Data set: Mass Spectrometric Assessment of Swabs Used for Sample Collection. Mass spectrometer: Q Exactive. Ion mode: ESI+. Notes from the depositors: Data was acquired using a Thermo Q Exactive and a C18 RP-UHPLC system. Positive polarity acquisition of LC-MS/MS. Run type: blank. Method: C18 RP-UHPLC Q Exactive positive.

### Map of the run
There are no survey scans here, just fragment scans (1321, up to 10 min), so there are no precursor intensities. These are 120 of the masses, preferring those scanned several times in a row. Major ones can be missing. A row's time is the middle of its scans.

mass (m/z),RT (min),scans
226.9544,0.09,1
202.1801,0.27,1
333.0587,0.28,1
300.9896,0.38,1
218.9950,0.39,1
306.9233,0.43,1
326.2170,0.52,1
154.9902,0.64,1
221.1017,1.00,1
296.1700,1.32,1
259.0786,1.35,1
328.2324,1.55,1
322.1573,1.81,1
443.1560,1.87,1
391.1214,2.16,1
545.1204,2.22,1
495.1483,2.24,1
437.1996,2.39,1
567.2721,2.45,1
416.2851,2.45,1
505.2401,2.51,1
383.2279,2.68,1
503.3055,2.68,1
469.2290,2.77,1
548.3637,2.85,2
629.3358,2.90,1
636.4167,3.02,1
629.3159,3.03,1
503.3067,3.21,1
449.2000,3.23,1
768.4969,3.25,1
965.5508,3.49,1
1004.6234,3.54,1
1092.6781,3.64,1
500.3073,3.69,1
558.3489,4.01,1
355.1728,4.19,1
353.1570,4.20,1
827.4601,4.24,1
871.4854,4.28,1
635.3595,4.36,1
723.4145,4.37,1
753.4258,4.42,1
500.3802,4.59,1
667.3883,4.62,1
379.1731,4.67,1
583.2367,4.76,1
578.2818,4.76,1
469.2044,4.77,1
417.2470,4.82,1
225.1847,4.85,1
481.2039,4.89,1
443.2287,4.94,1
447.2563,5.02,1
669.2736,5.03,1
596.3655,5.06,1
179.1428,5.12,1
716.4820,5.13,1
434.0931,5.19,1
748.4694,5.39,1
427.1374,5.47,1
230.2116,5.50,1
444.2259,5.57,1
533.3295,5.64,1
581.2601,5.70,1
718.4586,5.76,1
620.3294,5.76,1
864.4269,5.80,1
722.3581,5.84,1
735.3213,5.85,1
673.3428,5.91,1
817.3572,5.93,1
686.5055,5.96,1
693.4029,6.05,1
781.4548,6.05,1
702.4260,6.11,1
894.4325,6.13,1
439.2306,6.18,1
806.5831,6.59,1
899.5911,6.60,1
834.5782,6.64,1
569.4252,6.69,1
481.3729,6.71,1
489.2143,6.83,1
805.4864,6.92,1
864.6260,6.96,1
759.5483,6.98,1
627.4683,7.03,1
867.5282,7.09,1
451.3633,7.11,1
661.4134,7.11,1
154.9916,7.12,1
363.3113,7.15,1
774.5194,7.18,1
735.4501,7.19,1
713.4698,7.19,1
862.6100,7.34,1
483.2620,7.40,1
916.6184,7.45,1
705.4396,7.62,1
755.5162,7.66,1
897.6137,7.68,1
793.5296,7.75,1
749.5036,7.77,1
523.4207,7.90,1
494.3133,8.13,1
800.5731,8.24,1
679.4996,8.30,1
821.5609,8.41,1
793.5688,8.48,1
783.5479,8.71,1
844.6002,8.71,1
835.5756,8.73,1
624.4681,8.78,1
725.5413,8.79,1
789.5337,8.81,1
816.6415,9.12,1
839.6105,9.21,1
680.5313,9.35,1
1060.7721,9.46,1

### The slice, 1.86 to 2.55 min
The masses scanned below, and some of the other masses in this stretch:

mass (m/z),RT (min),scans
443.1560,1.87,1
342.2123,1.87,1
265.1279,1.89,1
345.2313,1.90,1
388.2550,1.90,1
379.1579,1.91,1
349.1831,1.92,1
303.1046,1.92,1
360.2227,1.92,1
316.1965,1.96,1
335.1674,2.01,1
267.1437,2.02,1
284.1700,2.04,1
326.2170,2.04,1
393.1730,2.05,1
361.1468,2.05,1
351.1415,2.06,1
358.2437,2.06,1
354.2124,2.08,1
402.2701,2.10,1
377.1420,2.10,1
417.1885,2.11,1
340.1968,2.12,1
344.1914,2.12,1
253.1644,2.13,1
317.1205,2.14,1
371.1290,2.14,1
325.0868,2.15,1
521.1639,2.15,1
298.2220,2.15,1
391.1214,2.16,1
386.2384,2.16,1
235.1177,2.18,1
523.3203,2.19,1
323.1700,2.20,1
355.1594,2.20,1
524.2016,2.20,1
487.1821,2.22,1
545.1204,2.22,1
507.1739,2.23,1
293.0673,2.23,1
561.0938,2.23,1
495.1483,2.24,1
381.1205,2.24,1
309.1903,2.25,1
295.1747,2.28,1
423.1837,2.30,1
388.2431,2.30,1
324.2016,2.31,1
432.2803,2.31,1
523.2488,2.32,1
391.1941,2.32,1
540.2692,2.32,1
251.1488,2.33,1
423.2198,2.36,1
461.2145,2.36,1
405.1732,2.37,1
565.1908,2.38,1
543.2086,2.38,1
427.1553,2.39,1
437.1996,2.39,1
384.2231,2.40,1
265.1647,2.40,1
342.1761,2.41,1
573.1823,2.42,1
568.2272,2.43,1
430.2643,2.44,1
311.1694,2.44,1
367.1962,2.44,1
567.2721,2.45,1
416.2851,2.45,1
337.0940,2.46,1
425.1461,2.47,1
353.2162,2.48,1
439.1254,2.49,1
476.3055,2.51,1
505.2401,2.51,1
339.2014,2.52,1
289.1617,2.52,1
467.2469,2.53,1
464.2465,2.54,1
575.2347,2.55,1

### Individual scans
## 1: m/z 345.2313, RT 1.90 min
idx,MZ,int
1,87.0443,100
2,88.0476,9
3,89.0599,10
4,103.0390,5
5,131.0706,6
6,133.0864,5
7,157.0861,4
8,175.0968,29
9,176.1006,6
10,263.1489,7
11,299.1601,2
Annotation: Tentatively heptaethylene glycol, OCCOCCOCCOCCOCCOCCOCCO (C14H30O8, [M+NH4]+). What was isolated is the M+1 isotope of that ion.

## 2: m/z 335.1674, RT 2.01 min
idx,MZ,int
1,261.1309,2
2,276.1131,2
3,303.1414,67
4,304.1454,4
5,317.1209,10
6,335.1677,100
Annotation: Candidate ion formulas, none certain: C19H27O3S+ 0.35. Precursor loses CH4O to 303.1414.

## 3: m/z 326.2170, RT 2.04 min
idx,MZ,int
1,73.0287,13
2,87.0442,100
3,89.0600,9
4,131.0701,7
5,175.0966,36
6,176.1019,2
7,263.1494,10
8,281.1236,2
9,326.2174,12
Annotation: Likely formula C14H28O7 ([M+NH4]+, ion C14H32NO7+).
Fragment ions: 326.2174 = C14H32NO7+ precursor | 263.1494 = C12H23O6+ | 175.0966 = C8H15O4+ | 131.0701 = C6H11O3+ | 89.0600 = C4H9O2+ | 87.0442 = C4H7O2+ | 73.0287 = C3H5O2+
Possible structures for C14H28O7 [M+NH4]+ (probability): CCOCCOCCOCCOCCOCCOC(C)=O (13%) | CCOC(COCCOCCOCCOC(C)=O)OCC (in silico) (4%) | 21-Crown-7, C1COCCOCCOCCOCCOCCOCCO1 (3%) | other (80%)

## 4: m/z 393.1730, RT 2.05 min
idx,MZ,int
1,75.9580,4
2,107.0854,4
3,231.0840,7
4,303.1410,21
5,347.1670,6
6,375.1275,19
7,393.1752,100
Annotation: Precursor loses CH2O2 to 347.1670. Small ions: 107.0854 C8H11+.

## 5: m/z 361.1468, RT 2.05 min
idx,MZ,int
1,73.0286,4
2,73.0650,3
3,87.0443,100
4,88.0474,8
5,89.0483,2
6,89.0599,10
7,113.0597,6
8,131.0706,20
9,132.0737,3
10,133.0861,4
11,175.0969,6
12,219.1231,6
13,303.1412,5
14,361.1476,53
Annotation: Ion formula probably C14H26NaO9+.
Fragment ions: 361.1476 = C14H26NaO9+ precursor | 303.1412 = C12H24NaO7+ (C2H2O2 lost) | 219.1231 = C10H19O5+ | 175.0969 = C8H15O4+ | 131.0706 = C6H11O3+ | 113.0597 = C6H9O2+ | 89.0599 = C4H9O2+ | 87.0443 = C4H7O2+
Possible structures for C14H26O9 [M+Na]+ (probability): CC(=O)OCCOCCOCCOCCOCCOCC(=O)O (48%) | other (52%)

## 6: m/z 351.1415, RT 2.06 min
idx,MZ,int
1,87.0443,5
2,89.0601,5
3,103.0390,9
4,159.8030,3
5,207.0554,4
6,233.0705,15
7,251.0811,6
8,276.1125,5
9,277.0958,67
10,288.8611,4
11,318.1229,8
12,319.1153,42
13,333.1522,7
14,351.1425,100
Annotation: Ion formula probably C16H24NaO7+. Another ion of the same compound would help confirm this.

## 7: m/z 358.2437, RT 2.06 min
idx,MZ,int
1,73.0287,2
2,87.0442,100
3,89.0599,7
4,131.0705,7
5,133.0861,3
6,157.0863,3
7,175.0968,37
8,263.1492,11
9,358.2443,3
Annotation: Small ions: 131.0705 C6H11O3+, 89.0599 C4H9O2+, 87.0442 C4H7O2+.

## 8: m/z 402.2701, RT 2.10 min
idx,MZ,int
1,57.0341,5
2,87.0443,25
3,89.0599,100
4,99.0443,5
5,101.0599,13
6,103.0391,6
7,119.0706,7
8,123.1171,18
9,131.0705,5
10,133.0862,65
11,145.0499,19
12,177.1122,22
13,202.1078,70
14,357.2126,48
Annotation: Ion formula probably C17H40NO9+.
Fragment ions: 357.2126 = C15H33O9+ (C2H7N lost) | 202.1078 = C9H16NO4+ | 145.0499 = C6H9O4+ | 131.0705 = C6H11O3+ | 123.1171 = C9H15+ | 119.0706 = C5H11O3+ | 103.0391 = C4H7O3+ | 101.0599 = C5H9O2+ | 99.0443 = C5H7O2+ | 89.0599 = C4H9O2+ | 87.0443 = C4H7O2+ | 57.0341 = C3H5O+

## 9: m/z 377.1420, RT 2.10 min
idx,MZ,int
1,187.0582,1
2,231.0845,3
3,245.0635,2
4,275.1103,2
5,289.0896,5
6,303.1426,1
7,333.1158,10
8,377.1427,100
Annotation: Ion formula probably C14H26NaO10+.
Fragment ions: 377.1427 = C14H26NaO10+ precursor | 333.1158 = C12H22NaO9+ (C2H4O lost) | 303.1426 = C12H24NaO7+ (C2H2O3 lost) | 289.0896 = C10H18NaO8+ (C4H8O2 lost) | 275.1103 = C10H20NaO7+ | 245.0635 = C8H14NaO7+ | 231.0845 = C8H16NaO6+ | 187.0582 = C6H12NaO5+

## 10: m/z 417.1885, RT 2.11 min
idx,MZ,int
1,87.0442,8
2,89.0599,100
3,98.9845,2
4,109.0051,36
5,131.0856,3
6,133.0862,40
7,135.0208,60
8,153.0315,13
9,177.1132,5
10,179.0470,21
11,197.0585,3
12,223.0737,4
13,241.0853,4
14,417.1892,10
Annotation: Candidate ion formulas, none certain: C21H30NaO7+ 0.21; C16H34O10P+ 0.21. Small ions: 89.0599 C4H9O2+, 87.0442 C4H7O2+.

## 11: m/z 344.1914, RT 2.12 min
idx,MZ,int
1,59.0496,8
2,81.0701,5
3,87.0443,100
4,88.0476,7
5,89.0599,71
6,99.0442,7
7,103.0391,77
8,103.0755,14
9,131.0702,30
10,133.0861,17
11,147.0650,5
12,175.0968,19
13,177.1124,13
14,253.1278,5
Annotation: Likely formula C13H26O9 ([M+NH4]+, ion C13H30NO9+).
Fragment ions: 253.1278 = C10H21O7+ (C3H9NO2 lost) | 175.0968 = C8H15O4+ | 147.0650 = C6H11O4+ | 131.0702 = C6H11O3+ | 103.0755 = C5H11O2+ | 103.0391 = C4H7O3+ | 99.0442 = C5H7O2+ | 89.0599 = C4H9O2+ | 87.0443 = C4H7O2+ | 81.0701 = C6H9+ | 59.0496 = C3H7O+

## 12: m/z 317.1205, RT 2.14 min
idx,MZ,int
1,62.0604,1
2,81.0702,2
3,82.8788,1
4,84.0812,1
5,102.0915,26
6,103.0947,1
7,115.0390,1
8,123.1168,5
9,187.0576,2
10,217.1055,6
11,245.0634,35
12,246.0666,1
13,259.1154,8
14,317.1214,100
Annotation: Ion formula probably C12H22NaO8+. A better scan would help confirm this.
Fragment ions: 317.1214 = C12H22NaO8+ precursor | 259.1154 = C10H20NaO6+ (C2H2O2 lost) | 245.0634 = C8H14NaO7+ (C4H8O lost) | 217.1055 = C8H18NaO5+ | 187.0576 = C6H12NaO5+ | 123.1168 = C9H15+ | 81.0702 = C6H9+

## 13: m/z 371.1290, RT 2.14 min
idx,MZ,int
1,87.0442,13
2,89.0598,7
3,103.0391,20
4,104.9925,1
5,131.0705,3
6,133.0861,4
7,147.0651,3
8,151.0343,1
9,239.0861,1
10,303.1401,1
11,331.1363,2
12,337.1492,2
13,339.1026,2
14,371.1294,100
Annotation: Comes out with scan 11, and together they fit one molecule, C13H26O9, as [M+NH4]+ there and [M+2Na-H]+ here. Going by this scan only: Candidate ion formulas, none certain: C12H23N2O11+ 0.34. Precursor loses CH4O to 339.1026. Small ions: 131.0705 C6H11O3+, 103.0391 C4H7O3+, 89.0598 C4H9O2+, 87.0442 C4H7O2+.

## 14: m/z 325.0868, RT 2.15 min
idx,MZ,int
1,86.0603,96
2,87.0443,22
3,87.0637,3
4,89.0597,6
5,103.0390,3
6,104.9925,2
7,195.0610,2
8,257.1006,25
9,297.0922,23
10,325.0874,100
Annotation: Candidate ion formulas, none certain: C10H17N2O10+ 0.66. Top candidate: [M+H]+ of C10H16N2O10. Under C10H17N2O10+: fragment formulas: 297.0922 C9H17N2O9+, 89.0597 C4H9O2+, 87.0443 C4H7O2+, 86.0603 C4H8NO+. Precursor loses CO to 297.0922.

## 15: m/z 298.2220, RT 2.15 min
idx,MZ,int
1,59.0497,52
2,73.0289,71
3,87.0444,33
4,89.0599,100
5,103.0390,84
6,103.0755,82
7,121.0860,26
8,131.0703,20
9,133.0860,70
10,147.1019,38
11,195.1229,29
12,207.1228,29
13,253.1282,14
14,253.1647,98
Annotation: Ion formula probably C13H32NO6+.
Fragment ions: 253.1647 = C11H25O6+ (C2H7N lost) | 195.1229 = C8H19O5+ | 147.1019 = C7H15O3+ | 131.0703 = C6H11O3+ | 121.0860 = C5H13O3+ | 103.0755 = C5H11O2+ | 103.0390 = C4H7O3+ | 89.0599 = C4H9O2+ | 87.0444 = C4H7O2+ | 73.0289 = C3H5O2+ | 59.0497 = C3H7O+
Possible structures for C13H28O6 [M+NH4]+ (probability): 1,1-diethoxy-2-[2-[2-(2-methoxyethoxy)ethoxy]ethoxy]ethane, CCOC(COCCOCCOCCOC)OCC (12%) | other (88%)

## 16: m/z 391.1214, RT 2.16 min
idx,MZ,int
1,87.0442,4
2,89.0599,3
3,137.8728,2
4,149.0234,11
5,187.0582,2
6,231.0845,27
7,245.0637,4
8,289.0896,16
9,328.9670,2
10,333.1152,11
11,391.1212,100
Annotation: Candidate ion formulas, none certain: C14H24NaO11+ 0.57; C20H23O6S+ 0.34. Top candidate: [M+Na]+ of C14H24O11. Under C14H24NaO11+: fragment formulas: 333.1152 C12H22NaO9+, 289.0896 C10H18NaO8+, 245.0637 C8H14NaO7+, 231.0845 C8H16NaO6+, 187.0582 C6H12NaO5+, 149.0234 C8H5O3+, 89.0599 C4H9O2+, 87.0442 C4H7O2+. Precursor loses C6H10O4 to 245.0637.

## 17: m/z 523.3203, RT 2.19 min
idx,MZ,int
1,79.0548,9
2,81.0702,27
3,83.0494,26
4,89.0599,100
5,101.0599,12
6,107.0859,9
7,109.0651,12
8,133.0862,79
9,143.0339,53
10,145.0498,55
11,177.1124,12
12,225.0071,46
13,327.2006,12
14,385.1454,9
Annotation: Small ions: 109.0651 C7H9O+, 107.0859 C8H11+, 101.0599 C5H9O2+, 89.0599 C4H9O2+, 83.0494 C5H7O+, 81.0702 C6H9+, 79.0548 C6H7+.

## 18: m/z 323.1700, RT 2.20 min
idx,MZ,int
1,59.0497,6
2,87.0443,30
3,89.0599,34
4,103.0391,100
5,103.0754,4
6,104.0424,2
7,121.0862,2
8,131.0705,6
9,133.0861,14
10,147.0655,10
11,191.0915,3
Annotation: The ion is C14H27O8+.
Fragment ions: 147.0655 = C6H11O4+ | 131.0705 = C6H11O3+ | 103.0391 = C4H7O3+ | 89.0599 = C4H9O2+ | 87.0443 = C4H7O2+ | 59.0497 = C3H7O+
Possible structures for C14H26O8 [M+H]+ (probability): 1,4,7,10,13,16,19-heptaoxacyclohenicosan-2-one, O=C1COCCOCCOCCOCCOCCOCCO1 (43%) | other (57%)

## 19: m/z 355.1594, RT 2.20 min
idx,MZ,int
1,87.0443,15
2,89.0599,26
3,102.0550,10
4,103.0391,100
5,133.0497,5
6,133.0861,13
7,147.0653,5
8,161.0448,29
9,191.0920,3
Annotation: Likely formula C14H26O10 ([M+H]+, ion C14H27O10+). Likely class: Carboxylic acids and derivatives.
Fragment ions: 161.0448 = C6H9O5+ | 147.0653 = C6H11O4+ | 133.0497 = C5H9O4+ | 103.0391 = C4H7O3+ | 89.0599 = C4H9O2+ | 87.0443 = C4H7O2+

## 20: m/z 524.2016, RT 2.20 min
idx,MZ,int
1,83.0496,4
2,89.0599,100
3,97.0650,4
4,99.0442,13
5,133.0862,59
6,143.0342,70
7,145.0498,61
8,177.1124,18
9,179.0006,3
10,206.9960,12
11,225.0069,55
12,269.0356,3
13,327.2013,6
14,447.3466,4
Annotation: Ion formula probably C18H38NO14S+.
Fragment ions: 327.2013 = C14H31O8+ | 225.0069 = C6H9O7S+ | 206.9960 = C6H7O6S+ | 145.0498 = C6H9O4+ | 143.0342 = C6H7O4+ | 99.0442 = C5H7O2+ | 89.0599 = C4H9O2+ | 83.0496 = C5H7O+
Possible structures for C18H34O14S [M+NH4]+ (probability): O=C(O)CC(C(=O)OCCOCCOCCOCCOCCOCCOCCO)S(=O)(=O)O (in silico) (9%) | O=C(CC(C(=O)O)S(=O)(=O)O)OCCOCCOCCOCCOCCOCCOCCO (in silico) (3%) | other (88%)

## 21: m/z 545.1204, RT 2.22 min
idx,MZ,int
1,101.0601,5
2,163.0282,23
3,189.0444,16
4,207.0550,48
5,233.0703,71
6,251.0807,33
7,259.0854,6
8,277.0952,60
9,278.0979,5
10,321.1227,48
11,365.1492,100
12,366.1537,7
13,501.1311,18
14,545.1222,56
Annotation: Precursor loses CO2 to 501.1311. Small ions: 101.0601 C5H9O2+.

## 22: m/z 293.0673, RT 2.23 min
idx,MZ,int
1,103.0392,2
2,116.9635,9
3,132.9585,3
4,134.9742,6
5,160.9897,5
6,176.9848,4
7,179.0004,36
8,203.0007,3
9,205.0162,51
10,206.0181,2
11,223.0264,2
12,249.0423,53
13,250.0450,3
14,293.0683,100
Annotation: Likely iron adduct ion: FeC8H19N3O5+.

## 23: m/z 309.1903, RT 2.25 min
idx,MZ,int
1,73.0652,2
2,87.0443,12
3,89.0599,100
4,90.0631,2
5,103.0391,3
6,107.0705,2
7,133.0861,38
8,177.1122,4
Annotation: Likely formula C14H28O7 ([M+H]+, ion C14H29O7+).
Fragment ions: 89.0599 = C4H9O2+ | 87.0443 = C4H7O2+
Possible structures (probability): 21-Crown-7, C1COCCOCCOCCOCCOCCOCCO1 as [M+H]+ (41%) | heptaethylene glycol, OCCOCCOCCOCCOCCOCCOCCO as [M+H-H2O]+ (40%) | other (19%)

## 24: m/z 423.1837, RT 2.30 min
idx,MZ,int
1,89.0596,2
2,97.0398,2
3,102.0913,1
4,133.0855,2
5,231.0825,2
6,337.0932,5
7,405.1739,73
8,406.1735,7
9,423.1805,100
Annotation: Candidate ion formulas, none certain: C20H25F2N4O4+ 0.16; C23H24FN4O3+ 0.15. Precursor loses H2O to 405.1739.

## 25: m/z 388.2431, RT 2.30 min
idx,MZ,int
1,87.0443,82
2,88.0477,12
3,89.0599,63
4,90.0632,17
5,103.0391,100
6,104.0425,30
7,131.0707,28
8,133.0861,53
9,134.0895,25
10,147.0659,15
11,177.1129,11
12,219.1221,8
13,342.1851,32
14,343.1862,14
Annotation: Small ions: 131.0707 C6H11O3+, 103.0391 C4H7O3+, 89.0599 C4H9O2+, 87.0443 C4H7O2+.

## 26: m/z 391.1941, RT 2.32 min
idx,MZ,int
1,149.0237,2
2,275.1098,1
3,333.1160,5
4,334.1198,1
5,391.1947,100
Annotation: Likely formula C16H32O9 ([M+Na]+, ion C16H32NaO9+). Another ion of the same compound would help confirm this.
Fragment ions: 391.1947 = C16H32NaO9+ precursor | 333.1160 = C12H22NaO9+ (C4H10 lost) | 275.1098 = C10H20NaO7+ | 149.0237 = C8H5O3+

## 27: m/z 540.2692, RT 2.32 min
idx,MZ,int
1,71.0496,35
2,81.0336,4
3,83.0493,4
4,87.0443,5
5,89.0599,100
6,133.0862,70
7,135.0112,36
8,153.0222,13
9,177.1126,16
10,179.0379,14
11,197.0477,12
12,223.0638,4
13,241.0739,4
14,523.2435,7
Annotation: Level 4: C23H38N7O6P | [M+H]+.
Fragment ions: 523.2435 = C23H36N6O6P+ (NH3 lost) | 87.0443 = C4H7O2+ | 83.0493 = C5H7O+ | 81.0336 = C5H5O+ | 71.0496 = C4H7O+

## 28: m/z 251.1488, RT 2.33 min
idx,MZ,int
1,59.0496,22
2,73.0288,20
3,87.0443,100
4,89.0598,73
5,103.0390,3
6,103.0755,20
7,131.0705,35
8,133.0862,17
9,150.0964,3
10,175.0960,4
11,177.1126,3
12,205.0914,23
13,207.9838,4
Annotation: Likely formula C11H22O6 ([M+H]+, ion C11H23O6+).
Fragment ions: 131.0705 = C6H11O3+ | 103.0755 = C5H11O2+ | 89.0598 = C4H9O2+ | 87.0443 = C4H7O2+ | 73.0288 = C3H5O2+ | 59.0496 = C3H7O+
Possible structures for C11H22O6 [M+H]+ (probability): methyl 3-[2-[2-(2-methoxyethoxy)ethoxy]ethoxy]propanoate, COCCOCCOCCOCCC(=O)OC (11%) | other (89%)

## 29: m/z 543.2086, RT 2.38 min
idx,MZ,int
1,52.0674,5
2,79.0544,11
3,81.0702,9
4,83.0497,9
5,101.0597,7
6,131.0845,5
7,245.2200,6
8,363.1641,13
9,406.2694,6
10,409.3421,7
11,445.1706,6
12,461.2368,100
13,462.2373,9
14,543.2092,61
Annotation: Ion formula probably C25H35O13+. Another ion of the same compound would help confirm this. Some main peaks are unassigned, so the spectrum may be mixed.

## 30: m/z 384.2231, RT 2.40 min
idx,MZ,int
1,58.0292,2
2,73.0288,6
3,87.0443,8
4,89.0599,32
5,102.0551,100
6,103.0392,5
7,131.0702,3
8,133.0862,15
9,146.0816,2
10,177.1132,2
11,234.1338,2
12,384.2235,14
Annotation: The ion is C16H34NO9+. Likely class: Carboxylic acids and derivatives.
Fragment ions: 384.2235 = C16H34NO9+ precursor | 103.0392 = C4H7O3+ | 102.0551 = C4H8NO2+ | 89.0599 = C4H9O2+ | 87.0443 = C4H7O2+ | 73.0288 = C3H5O2+

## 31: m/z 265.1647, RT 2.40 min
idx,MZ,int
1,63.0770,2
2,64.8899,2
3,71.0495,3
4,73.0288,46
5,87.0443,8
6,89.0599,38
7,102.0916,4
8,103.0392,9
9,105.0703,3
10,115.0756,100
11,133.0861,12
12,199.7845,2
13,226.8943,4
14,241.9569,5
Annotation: The ion is C12H25O6+.
Fragment ions: 115.0756 = C6H11O2+ | 103.0392 = C4H7O3+ | 89.0599 = C4H9O2+ | 87.0443 = C4H7O2+ | 73.0288 = C3H5O2+

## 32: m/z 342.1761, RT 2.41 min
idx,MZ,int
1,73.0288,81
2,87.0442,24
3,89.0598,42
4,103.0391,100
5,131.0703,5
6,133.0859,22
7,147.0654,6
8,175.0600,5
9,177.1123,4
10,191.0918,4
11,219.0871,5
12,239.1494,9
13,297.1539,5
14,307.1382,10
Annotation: Likely formula C13H24O9 ([M+NH4]+, ion C13H28NO9+).
Fragment ions: 307.1382 = C13H23O8+ (H2O + NH3 lost) | 297.1539 = C12H25O8+ (CH3NO lost) | 239.1494 = C10H23O6+ | 191.0918 = C8H15O5+ | 175.0600 = C7H11O5+ | 147.0654 = C6H11O4+ | 131.0703 = C6H11O3+ | 103.0391 = C4H7O3+ | 89.0598 = C4H9O2+ | 87.0442 = C4H7O2+ | 73.0288 = C3H5O2+
Possible structures for C13H24O9 [M+NH4]+ (probability): O=COCCOCCOCCOCCOCCOCC(=O)O (in silico) (9%) | O=COC(=O)COCCOCCOCCOCCOCCO (in silico) (6%) | other (85%)

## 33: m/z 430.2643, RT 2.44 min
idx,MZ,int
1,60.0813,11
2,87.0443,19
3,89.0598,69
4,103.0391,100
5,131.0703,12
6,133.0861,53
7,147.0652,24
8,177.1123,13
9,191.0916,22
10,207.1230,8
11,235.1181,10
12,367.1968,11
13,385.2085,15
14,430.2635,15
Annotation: Likely formula C18H36O10 ([M+NH4]+, ion C18H40NO10+).
Fragment ions: 430.2635 = C18H40NO10+ precursor | 385.2085 = C16H33O10+ (C2H7N lost) | 367.1968 = C16H31O9+ | 235.1181 = C10H19O6+ | 207.1230 = C9H19O5+ | 191.0916 = C8H15O5+ | 147.0652 = C6H11O4+ | 131.0703 = C6H11O3+ | 103.0391 = C4H7O3+ | 89.0598 = C4H9O2+ | 87.0443 = C4H7O2+
Possible structures for C18H36O10 [M+NH4]+ (probability): CCOC(=O)COCCOCCOCCOCCOCCOCCOCCO (35%) | COC(=O)CCOCCOCCOCCOCCOCCOCCOCCO (13%) | other (52%)

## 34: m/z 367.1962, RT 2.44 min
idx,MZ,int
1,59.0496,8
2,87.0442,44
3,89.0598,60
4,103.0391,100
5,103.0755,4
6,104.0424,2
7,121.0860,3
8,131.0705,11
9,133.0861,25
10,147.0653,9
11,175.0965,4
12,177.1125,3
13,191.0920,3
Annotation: Likely formula C16H30O9 ([M+H]+, ion C16H31O9+).
Fragment ions: 147.0653 = C6H11O4+ | 131.0705 = C6H11O3+ | 103.0755 = C5H11O2+ | 103.0391 = C4H7O3+ | 89.0598 = C4H9O2+ | 87.0442 = C4H7O2+ | 59.0496 = C3H7O+
Possible structures for C16H30O9 [M+H]+ (probability): O=C1COCCOCCOCCOCCOCCOCCOCCO1 (in silico) (17%) | other (83%)

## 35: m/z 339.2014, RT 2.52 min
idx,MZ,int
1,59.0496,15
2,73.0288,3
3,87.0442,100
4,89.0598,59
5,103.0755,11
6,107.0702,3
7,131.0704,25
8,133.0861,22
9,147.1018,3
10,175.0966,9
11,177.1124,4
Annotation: Likely formula C15H30O8 ([M+H]+, ion C15H31O8+).
Fragment ions: 175.0966 = C8H15O4+ | 131.0704 = C6H11O3+ | 103.0755 = C5H11O2+ | 89.0598 = C4H9O2+ | 87.0442 = C4H7O2+ | 59.0496 = C3H7O+
Possible structures for C15H30O8 [M+H]+ (probability): COCCOCCOCCOCCOCCOCCC(=O)OC (32%) | other (68%)

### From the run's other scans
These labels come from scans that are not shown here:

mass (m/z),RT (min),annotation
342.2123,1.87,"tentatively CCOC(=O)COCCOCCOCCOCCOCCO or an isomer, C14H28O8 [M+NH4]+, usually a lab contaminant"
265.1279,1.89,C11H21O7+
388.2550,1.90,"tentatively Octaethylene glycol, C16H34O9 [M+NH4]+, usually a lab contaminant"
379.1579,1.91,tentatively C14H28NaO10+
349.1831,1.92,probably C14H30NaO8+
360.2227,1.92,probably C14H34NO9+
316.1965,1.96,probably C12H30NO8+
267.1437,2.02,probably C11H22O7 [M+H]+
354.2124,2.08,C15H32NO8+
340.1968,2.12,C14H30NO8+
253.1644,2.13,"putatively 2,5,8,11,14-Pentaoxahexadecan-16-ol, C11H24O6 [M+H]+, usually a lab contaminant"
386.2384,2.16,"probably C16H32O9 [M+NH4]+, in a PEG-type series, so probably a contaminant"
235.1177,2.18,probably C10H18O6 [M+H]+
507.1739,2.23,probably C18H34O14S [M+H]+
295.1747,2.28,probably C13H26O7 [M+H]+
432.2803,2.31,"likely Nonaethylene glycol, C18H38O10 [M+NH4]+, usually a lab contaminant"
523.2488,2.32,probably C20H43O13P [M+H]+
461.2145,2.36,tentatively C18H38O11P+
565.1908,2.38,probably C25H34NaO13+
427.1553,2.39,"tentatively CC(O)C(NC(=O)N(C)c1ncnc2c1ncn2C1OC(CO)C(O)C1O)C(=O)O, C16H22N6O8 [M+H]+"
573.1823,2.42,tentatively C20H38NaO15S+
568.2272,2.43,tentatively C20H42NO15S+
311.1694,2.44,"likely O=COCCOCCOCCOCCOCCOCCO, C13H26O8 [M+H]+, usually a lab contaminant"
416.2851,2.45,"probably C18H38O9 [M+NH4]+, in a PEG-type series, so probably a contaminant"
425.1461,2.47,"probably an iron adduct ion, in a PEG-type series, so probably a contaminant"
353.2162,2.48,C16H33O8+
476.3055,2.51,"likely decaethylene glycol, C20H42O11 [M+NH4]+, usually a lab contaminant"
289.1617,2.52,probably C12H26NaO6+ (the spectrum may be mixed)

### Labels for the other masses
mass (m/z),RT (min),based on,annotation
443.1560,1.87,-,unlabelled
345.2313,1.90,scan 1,perhaps an isotope peak of C14H34NO8+
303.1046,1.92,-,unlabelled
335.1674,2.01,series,"likely a PEG-type polymer or detergent, one of a series 44.026 Da apart in neutral mass"
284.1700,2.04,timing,probably [M+NH4]+ of the molecule that gives 267.1437 (C11H22O7)
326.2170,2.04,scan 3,probably C14H28O7 [M+NH4]+
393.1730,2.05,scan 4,unlabelled
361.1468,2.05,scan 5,tentatively C14H26NaO9+
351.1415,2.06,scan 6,tentatively C16H24NaO7+
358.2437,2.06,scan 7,unlabelled
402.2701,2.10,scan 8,tentatively C17H40NO9+
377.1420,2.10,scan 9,tentatively C14H26NaO10+
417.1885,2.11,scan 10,unlabelled
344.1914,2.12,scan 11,probably C13H26O9 [M+NH4]+
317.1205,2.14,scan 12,tentatively C12H22NaO8+
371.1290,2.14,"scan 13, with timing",probably [M+2Na-H]+ of the molecule that gives 344.1914 (C13H26O9)
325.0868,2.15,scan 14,unlabelled
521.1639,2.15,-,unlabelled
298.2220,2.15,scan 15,tentatively C13H32NO6+
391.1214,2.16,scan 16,unlabelled
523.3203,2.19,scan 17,unlabelled
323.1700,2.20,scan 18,"C14H27O8+, in a PEG-type series, so probably a contaminant"
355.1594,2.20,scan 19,probably C14H26O10 [M+H]+
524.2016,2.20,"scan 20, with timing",probably [M+NH4]+ of the molecule that gives 507.1739 (C18H34O14S)
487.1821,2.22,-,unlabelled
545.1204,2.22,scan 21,unlabelled
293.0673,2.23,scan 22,"probably an iron adduct ion, in a PEG-type series, so probably a contaminant"
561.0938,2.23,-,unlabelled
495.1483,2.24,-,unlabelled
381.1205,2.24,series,"likely a PEG-type polymer or detergent, one of a series 44.026 Da apart in neutral mass"
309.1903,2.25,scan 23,probably C14H28O7 [M+H]+
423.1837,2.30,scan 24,unlabelled
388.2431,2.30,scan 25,unlabelled
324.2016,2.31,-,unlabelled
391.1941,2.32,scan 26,probably C16H32O9 [M+Na]+
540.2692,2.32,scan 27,probably C23H38N7O6P [M+H]+
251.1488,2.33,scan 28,probably C11H22O6 [M+H]+
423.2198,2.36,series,"likely a PEG-type polymer or detergent, one of a series 44.026 Da apart in neutral mass"
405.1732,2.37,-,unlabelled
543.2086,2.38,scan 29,tentatively C25H35O13+ (the spectrum may be mixed)
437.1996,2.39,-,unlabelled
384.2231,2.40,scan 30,C16H34NO9+
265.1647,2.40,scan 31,C12H25O6+
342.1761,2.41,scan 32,probably C13H24O9 [M+NH4]+
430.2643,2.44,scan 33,"probably C18H36O10 [M+NH4]+, in a PEG-type series, so probably a contaminant"
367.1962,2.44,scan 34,"probably C16H30O9 [M+H]+, in a PEG-type series, so probably a contaminant"
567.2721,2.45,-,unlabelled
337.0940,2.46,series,"likely a PEG-type polymer or detergent, one of a series 44.026 Da apart in neutral mass"
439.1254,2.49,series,"likely a PEG-type polymer or detergent, one of a series 44.026 Da apart in neutral mass"
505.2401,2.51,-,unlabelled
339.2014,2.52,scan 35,probably C15H30O8 [M+H]+
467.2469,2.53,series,"likely a PEG-type polymer or detergent, one of a series 44.026 Da apart in neutral mass"
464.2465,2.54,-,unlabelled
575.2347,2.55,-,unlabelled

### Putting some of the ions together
- At 2.02 min, 2 masses probably come from one molecule, C11H22O7: 267.1437 [M+H]+ and 284.1700 [M+NH4]+.
- At 2.12 min, 2 masses probably come from one molecule, C13H26O9: 344.1914 [M+NH4]+ and 371.1290 [M+2Na-H]+.
- At 2.23 min, 2 masses probably come from one molecule, C18H34O14S: 507.1739 [M+H]+ and 524.2016 [M+NH4]+.